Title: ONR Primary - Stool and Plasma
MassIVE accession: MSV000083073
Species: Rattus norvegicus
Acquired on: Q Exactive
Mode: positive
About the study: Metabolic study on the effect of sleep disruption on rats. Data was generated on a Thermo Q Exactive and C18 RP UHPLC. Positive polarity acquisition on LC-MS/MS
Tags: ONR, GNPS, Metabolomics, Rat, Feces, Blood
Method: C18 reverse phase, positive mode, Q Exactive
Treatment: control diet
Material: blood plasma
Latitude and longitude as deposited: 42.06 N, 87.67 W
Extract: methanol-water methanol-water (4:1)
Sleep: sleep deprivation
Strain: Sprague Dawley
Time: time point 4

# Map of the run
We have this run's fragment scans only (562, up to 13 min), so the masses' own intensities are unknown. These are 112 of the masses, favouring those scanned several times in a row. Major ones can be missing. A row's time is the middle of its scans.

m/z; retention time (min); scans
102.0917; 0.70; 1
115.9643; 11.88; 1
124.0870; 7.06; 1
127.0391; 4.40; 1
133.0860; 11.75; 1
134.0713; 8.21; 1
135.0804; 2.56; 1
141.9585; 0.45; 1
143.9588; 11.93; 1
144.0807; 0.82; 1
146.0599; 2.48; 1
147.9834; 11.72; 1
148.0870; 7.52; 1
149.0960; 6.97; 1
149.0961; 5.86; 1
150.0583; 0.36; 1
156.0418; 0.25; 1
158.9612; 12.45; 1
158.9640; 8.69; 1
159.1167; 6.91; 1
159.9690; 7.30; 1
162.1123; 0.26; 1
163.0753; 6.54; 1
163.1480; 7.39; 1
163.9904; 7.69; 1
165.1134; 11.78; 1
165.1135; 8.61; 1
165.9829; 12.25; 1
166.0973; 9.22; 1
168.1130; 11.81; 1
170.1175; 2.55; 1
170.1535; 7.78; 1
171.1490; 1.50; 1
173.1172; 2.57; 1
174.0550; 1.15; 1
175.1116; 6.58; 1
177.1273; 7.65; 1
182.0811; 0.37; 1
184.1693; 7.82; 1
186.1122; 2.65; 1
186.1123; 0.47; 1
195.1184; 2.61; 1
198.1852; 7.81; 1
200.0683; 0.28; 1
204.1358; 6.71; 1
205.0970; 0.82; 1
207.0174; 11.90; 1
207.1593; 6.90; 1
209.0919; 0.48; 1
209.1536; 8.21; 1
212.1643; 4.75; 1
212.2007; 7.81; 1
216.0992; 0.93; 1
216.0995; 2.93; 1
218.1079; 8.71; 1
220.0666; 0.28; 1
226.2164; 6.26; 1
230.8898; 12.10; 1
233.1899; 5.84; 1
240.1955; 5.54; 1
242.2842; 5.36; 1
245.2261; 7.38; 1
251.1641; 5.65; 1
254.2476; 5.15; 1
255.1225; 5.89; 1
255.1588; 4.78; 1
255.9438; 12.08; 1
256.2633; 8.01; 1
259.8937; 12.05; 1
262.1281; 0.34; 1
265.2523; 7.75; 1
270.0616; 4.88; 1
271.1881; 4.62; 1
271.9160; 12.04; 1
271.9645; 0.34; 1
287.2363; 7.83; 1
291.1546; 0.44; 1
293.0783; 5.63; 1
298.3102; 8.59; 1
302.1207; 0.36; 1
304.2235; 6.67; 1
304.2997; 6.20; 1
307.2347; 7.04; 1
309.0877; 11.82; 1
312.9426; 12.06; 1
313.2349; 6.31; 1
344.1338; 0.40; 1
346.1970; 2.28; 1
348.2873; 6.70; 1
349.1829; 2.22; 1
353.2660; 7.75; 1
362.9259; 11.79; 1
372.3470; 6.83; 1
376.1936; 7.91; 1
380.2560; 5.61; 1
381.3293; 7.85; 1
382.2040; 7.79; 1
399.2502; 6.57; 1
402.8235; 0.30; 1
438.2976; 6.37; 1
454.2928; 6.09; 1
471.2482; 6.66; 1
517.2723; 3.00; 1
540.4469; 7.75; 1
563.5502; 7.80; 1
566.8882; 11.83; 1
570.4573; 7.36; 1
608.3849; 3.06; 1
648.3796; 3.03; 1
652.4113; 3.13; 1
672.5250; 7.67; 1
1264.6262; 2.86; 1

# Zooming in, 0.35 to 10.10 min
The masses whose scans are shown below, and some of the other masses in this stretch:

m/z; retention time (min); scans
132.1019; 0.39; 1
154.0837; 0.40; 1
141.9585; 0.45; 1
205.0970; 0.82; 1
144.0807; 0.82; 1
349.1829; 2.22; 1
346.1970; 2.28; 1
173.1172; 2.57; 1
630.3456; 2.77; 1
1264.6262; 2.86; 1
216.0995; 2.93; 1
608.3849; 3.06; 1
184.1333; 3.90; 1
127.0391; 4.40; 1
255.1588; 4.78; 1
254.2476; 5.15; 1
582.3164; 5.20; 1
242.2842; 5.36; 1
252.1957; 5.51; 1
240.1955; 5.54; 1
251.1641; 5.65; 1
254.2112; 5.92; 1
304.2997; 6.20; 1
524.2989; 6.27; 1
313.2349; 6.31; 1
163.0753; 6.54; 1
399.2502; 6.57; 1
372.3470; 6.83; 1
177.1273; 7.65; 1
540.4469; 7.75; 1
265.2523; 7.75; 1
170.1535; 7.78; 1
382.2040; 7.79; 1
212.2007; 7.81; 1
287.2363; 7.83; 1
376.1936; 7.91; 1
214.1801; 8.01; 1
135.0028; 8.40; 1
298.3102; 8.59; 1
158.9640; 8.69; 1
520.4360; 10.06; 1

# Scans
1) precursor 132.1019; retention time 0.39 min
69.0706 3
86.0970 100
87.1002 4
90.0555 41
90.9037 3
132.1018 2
[M+H]+ of C6H13NO2; a weak lead is Leucine, CC(C)CC(N)C(=O)O or something close to it. Estimated probability 0.55. Class: Carboxylic acids and derivatives.
Annotated peaks:
  86.0970 C5H12N+ (CH2O2 lost)
  90.0555 C3H8NO2+ (C3H6 lost)
  132.1018 C6H14NO2+ (precursor)

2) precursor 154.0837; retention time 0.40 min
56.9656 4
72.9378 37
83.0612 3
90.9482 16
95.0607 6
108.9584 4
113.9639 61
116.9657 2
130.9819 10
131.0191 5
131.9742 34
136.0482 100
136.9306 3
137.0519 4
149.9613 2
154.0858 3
Appears at about the same time as scan 1, and the two masses fit one molecule, C6H13NO2, as [M+H]+ there and [M+Na]+ here. The ion is then C6H13NNaO2+.

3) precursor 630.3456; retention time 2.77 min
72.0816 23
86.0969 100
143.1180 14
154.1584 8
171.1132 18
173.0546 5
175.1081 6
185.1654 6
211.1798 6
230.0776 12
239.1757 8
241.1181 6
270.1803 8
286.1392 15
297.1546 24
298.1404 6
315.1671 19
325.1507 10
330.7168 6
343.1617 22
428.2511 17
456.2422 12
Small ions: 171.1132 C8H15N2O2+, 143.1180 C7H15N2O+, 86.0969 C5H12N+.

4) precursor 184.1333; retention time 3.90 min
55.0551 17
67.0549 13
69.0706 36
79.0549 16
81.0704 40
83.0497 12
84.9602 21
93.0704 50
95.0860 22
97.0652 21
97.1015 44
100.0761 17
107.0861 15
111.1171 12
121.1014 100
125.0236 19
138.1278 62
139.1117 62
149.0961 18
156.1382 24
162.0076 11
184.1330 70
The ion is C10H18NO2+. Estimated probability 1.00.
Candidates, with the chance of each:
  azacycloundecane-2,11-dione, O=C1CCCCCCCCC(=O)N1 as [M+H]+ 0.08
  10-amino-10-oxodecanoic acid, NC(=O)CCCCCCCCC(=O)O as [M+H-H2O]+ 0.05
  something else 0.87
Annotated peaks:
  55.0551 C4H7+ (C6H11NO2 lost)
  67.0549 C5H7+ (C5H11NO2 lost)
  69.0706 C5H9+ (C5H9NO2 lost)
  79.0549 C6H7+ (C4H11NO2 lost)
  81.0704 C6H9+ (C4H9NO2 lost)
  83.0497 C5H7O+ (C5H11NO lost)
  93.0704 C7H9+ (C3H9NO2 lost)
  95.0860 C7H11+ (C3H7NO2 lost)
  97.0652 C6H9O+ (C4H9NO lost)
  97.1015 C7H13+ (C3H5NO2 lost)
  100.0761 C5H10NO+ (C5H8O lost)
  107.0861 C8H11+ (C2H7NO2 lost)
  111.1171 C8H15+ (C2H3NO2 lost)
  121.1014 C9H13+ (CH5NO2 lost)
  138.1278 C9H16N+ (CH2O2 lost)
  139.1117 C9H15O+ (CH3NO lost)
  149.0961 C10H13O+ (H2O + NH3 lost)
  156.1382 C9H18NO+ (CO lost)
  184.1330 C10H18NO2+ (precursor)

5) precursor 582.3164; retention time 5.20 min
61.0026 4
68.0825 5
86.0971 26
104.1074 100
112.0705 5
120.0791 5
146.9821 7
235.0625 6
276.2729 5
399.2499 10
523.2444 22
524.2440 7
A weak lead: PC 20:3, C28H50NO8P, [M+Na]+. Estimated probability 0.58.
Annotated peaks:
  86.0971 C5H12N+
  104.1074 C5H14NO+
  120.0791 C6H11NNa+
  146.9821 C2H5NaO4P+
  523.2444 C25H41NaO8P+ (C3H9N lost)

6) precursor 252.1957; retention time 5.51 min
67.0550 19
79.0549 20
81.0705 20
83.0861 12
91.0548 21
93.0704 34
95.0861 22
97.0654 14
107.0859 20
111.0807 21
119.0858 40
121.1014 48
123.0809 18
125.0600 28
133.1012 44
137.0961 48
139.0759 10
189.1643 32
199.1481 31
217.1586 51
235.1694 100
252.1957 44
The ion is C15H26NO2+. Estimated probability 0.99.
Annotated peaks:
  67.0550 C5H7+ (C10H19NO2 lost)
  79.0549 C6H7+ (C9H19NO2 lost)
  81.0705 C6H9+ (C9H17NO2 lost)
  83.0861 C6H11+ (C9H15NO2 lost)
  91.0548 C7H7+ (C8H19NO2 lost)
  93.0704 C7H9+ (C8H17NO2 lost)
  95.0861 C7H11+ (C8H15NO2 lost)
  97.0654 C6H9O+ (C9H17NO lost)
  107.0859 C8H11+ (C7H15NO2 lost)
  111.0807 C7H11O+ (C8H15NO lost)
  119.0858 C9H11+ (C6H15NO2 lost)
  121.1014 C9H13+ (C6H13NO2 lost)
  123.0809 C8H11O+ (C7H15NO lost)
  125.0600 C7H9O2+ (C8H17N lost)
  133.1012 C10H13+ (C5H13NO2 lost)
  137.0961 C9H13O+ (C6H13NO lost)
  139.0759 C8H11O2+ (C7H15N lost)
  189.1643 C14H21+ (CH5NO2 lost)
  199.1481 C15H19+ (2 H2O + NH3 lost)
  217.1586 C15H21O+ (H2O + NH3 lost)
  235.1694 C15H23O2+ (NH3 lost)
  252.1957 C15H26NO2+ (precursor)

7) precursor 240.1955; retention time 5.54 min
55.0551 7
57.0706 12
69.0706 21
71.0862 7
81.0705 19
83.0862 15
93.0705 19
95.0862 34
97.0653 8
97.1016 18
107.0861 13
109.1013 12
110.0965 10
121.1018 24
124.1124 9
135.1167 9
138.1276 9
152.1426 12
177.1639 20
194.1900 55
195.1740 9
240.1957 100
The ion is C14H26NO2+. Estimated probability 1.00.
Candidates, with the chance of each:
  14-amino-14-oxotetradecanoic acid, NC(=O)CCCCCCCCCCCCC(=O)O as [M+H-H2O]+ (in silico) 0.11
  azacyclopentadecane-2,15-dione, O=C1CCCCCCCCCCCCC(=O)N1 as [M+H]+ 0.09
  13-cyanotridecanoic acid, N#CCCCCCCCCCCCCC(=O)O as [M+H]+ 0.05
  something else 0.75
Annotated peaks:
  55.0551 C4H7+ (C10H19NO2 lost)
  57.0706 C4H9+ (C10H17NO2 lost)
  69.0706 C5H9+ (C9H17NO2 lost)
  71.0862 C5H11+ (C9H15NO2 lost)
  81.0705 C6H9+ (C8H17NO2 lost)
  83.0862 C6H11+ (C8H15NO2 lost)
  93.0705 C7H9+ (C7H17NO2 lost)
  95.0862 C7H11+ (C7H15NO2 lost)
  97.0653 C6H9O+ (C8H17NO lost)
  97.1016 C7H13+ (C7H13NO2 lost)
  107.0861 C8H11+ (C6H15NO2 lost)
  109.1013 C8H13+ (C6H13NO2 lost)
  110.0965 C7H12N+ (C7H14O2 lost)
  121.1018 C9H13+ (C5H13NO2 lost)
  124.1124 C8H14N+ (C6H12O2 lost)
  135.1167 C10H15+ (C4H11NO2 lost)
  138.1276 C9H16N+ (C5H10O2 lost)
  177.1639 C13H21+ (CH5NO2 lost)
  194.1900 C13H24N+ (CH2O2 lost)
  195.1740 C13H23O+ (CH3NO lost)
  240.1957 C14H26NO2+ (precursor)

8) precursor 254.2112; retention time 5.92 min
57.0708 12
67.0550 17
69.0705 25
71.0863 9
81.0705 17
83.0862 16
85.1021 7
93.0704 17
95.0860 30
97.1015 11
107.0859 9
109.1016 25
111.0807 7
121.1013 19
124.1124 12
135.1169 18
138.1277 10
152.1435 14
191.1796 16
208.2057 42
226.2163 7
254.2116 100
The ion is C15H28NO2+. Estimated probability 0.99.
Annotated peaks:
  57.0708 C4H9+ (C11H19NO2 lost)
  67.0550 C5H7+ (C10H21NO2 lost)
  69.0705 C5H9+ (C10H19NO2 lost)
  71.0863 C5H11+ (C10H17NO2 lost)
  81.0705 C6H9+ (C9H19NO2 lost)
  83.0862 C6H11+ (C9H17NO2 lost)
  85.1021 C6H13+ (C9H15NO2 lost)
  93.0704 C7H9+ (C8H19NO2 lost)
  95.0860 C7H11+ (C8H17NO2 lost)
  97.1015 C7H13+ (C8H15NO2 lost)
  107.0859 C8H11+ (C7H17NO2 lost)
  109.1016 C8H13+ (C7H15NO2 lost)
  111.0807 C7H11O+ (C8H17NO lost)
  121.1013 C9H13+ (C6H15NO2 lost)
  124.1124 C8H14N+ (C7H14O2 lost)
  135.1169 C10H15+ (C5H13NO2 lost)
  138.1277 C9H16N+ (C6H12O2 lost)
  152.1435 C10H18N+ (C5H10O2 lost)
  191.1796 C14H23+ (CH5NO2 lost)
  208.2057 C14H26N+ (CH2O2 lost)
  226.2163 C14H28NO+ (CO lost)
  254.2116 C15H28NO2+ (precursor)

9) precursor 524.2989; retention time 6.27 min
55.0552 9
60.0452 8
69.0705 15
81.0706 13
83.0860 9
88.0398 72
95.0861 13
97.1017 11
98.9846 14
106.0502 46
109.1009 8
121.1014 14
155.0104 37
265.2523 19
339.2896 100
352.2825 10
C24H46NO9P, [M+H]+: LPS 18:1 or an isomer (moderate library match). The chain is known only by its carbons and double bonds. Belongs to lysophosphatidylserine.
Annotated peaks:
  81.0706 C6H9+
  88.0398 C3H6NO2+
  98.9846 H4O4P+
  106.0502 C3H8NO3+
  109.1009 C8H13+
  121.1014 C9H13+
  155.0104 C3H8O5P+
  265.2523 C18H33O+
  339.2896 C21H39O3+ (C3H8NO6P lost)

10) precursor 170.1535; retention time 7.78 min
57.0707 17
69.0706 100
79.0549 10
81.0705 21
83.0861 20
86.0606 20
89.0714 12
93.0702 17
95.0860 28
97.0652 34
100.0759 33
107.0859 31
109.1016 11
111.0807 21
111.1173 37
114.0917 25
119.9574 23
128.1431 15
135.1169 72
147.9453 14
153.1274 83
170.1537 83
The ion is C10H20NO+. Estimated probability 1.00.
Annotated peaks:
  57.0707 C4H9+ (C6H11NO lost)
  69.0706 C5H9+ (C5H11NO lost)
  79.0549 C6H7+
  81.0705 C6H9+ (C4H11NO lost)
  83.0861 C6H11+ (C4H9NO lost)
  86.0606 C4H8NO+ (C6H12 lost)
  93.0702 C7H9+
  95.0860 C7H11+ (C3H9NO lost)
  97.0652 C6H9O+ (C4H11N lost)
  100.0759 C5H10NO+ (C5H10 lost)
  107.0859 C8H11+
  109.1016 C8H13+ (C2H7NO lost)
  111.0807 C7H11O+ (C3H9N lost)
  111.1173 C8H15+ (C2H5NO lost)
  114.0917 C6H12NO+ (C4H8 lost)
  128.1431 C8H18N+ (C2H2O lost)
  135.1169 C10H15+ (H2O + NH3 lost)
  153.1274 C10H17O+ (NH3 lost)
  170.1537 C10H20NO+ (precursor)

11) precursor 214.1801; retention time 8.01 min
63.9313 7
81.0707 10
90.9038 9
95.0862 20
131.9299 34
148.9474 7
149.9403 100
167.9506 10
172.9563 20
Ion formula probably C12H24NO2+. This ion alone may not settle the call. Some main peaks are unassigned, so the spectrum may be mixed.

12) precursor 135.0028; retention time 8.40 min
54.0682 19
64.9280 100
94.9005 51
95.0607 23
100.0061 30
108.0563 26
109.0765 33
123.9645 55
No confident match or formula.

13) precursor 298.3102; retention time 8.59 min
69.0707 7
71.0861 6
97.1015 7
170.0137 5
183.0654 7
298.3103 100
The ion is C19H40NO+. Estimated probability 0.99.
Annotated peaks:
  69.0707 C5H9+
  71.0861 C5H11+
  97.1015 C7H13+
  298.3103 C19H40NO+ (precursor)

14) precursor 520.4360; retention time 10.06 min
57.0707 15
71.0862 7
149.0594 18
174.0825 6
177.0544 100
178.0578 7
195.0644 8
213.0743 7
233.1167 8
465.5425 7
Ion C32H58NO4+, likely [M+NH4]+ of C32H54O4; structure open. Estimated probability 0.98.
Annotated peaks:
  57.0707 C4H9+
  71.0862 C5H11+
  149.0594 C9H9O2+
  177.0544 C10H9O3+
  233.1167 C14H17O3+

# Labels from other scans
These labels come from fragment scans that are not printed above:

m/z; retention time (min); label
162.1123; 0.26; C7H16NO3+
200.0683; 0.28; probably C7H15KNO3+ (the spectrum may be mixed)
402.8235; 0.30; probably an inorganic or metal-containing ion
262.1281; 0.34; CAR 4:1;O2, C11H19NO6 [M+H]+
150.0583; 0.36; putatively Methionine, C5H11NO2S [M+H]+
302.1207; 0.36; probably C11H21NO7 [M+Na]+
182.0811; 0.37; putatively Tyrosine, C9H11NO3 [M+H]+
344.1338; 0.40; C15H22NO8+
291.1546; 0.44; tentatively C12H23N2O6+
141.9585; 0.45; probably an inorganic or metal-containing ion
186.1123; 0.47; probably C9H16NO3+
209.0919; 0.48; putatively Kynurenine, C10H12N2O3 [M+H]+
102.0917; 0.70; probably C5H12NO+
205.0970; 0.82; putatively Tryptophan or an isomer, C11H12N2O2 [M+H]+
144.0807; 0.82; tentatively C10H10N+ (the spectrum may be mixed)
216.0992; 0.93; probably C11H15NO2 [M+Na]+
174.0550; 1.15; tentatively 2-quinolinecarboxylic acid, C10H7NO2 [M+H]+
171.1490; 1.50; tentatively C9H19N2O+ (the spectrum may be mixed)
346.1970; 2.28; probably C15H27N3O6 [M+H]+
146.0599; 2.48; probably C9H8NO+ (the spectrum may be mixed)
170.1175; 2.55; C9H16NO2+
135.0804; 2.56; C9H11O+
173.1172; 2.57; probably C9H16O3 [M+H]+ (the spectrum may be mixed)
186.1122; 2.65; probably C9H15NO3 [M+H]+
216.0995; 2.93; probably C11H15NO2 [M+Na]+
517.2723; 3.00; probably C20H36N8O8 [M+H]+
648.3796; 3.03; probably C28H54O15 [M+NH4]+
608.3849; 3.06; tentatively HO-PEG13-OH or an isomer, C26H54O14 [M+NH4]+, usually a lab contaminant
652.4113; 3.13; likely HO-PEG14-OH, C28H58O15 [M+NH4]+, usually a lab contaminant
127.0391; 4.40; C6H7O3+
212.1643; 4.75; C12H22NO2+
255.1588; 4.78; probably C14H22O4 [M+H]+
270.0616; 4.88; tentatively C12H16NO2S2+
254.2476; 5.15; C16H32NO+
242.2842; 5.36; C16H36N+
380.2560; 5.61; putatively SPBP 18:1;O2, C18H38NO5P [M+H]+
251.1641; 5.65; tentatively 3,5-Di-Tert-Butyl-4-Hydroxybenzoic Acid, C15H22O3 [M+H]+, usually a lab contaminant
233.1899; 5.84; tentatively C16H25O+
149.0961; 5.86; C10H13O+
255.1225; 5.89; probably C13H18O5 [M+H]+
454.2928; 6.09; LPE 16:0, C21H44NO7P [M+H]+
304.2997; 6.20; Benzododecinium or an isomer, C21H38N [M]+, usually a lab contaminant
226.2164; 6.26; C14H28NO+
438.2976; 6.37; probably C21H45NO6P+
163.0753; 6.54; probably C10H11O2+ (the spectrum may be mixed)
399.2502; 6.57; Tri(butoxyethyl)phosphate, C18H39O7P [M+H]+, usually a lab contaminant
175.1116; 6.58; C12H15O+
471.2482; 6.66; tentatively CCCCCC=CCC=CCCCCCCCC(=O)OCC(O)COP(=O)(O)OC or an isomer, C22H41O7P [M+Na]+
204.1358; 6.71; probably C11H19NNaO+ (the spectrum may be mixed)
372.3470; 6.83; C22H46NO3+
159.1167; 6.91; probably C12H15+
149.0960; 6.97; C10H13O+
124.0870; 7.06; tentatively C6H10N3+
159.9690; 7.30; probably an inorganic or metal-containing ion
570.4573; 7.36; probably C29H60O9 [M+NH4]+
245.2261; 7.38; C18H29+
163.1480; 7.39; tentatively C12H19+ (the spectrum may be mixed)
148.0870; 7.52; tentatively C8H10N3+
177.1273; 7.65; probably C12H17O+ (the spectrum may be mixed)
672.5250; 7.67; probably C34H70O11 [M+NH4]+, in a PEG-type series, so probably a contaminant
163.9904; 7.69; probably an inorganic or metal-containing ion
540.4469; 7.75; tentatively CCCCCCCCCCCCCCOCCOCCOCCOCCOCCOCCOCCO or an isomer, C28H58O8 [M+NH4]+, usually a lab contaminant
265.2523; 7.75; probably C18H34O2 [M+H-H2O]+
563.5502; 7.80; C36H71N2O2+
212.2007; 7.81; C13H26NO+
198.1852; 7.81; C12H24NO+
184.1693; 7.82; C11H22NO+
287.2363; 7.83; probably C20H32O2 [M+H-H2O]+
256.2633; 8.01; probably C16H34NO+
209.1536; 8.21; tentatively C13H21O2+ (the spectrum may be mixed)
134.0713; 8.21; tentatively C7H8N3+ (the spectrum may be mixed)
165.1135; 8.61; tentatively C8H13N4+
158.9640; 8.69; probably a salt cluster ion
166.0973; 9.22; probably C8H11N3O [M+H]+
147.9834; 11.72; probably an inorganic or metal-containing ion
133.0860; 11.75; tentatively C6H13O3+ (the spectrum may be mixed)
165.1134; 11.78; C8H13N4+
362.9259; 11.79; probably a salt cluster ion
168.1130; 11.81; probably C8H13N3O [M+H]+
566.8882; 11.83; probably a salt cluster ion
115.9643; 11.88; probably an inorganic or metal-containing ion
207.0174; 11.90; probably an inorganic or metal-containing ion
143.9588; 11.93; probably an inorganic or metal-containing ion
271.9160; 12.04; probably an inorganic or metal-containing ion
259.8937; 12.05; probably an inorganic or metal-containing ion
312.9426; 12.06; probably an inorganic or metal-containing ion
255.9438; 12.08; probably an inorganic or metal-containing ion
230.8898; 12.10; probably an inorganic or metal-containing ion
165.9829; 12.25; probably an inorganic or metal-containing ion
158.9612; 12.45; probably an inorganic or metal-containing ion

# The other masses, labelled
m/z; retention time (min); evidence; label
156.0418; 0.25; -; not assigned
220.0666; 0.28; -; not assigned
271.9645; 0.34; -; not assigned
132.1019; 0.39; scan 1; tentatively Leucine or an isomer, C6H13NO2 [M+H]+
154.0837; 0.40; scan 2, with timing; probably [M+Na]+ of the molecule that gives 132.1019 (tentatively Leucine or an isomer)
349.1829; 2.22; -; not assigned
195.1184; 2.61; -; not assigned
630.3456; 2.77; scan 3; not assigned
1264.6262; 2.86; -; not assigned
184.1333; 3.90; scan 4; C10H18NO2+
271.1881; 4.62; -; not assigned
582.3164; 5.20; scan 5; tentatively PC 20:3, C28H50NO8P [M+Na]+
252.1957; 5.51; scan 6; C15H26NO2+
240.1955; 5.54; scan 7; C14H26NO2+
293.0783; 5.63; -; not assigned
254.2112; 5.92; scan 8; C15H28NO2+
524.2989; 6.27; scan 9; tentatively LPS 18:1 or an isomer, C24H46NO9P [M+H]+
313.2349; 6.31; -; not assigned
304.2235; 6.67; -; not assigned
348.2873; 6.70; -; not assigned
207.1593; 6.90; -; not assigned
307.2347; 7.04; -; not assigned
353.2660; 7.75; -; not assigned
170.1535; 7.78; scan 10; C10H20NO+
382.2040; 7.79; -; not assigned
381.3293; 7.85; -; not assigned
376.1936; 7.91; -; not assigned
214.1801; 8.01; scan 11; tentatively C12H24NO2+ (the spectrum may be mixed)
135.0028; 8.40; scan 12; not assigned
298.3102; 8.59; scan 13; C19H40NO+
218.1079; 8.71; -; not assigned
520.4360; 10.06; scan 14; probably C32H54O4 [M+NH4]+
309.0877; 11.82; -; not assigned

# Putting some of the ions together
- At 0.39 min, 2 masses probably come from one molecule, tentatively Leucine or an isomer (C6H13NO2): 132.1019 [M+H]+ and 154.0837 [M+Na]+.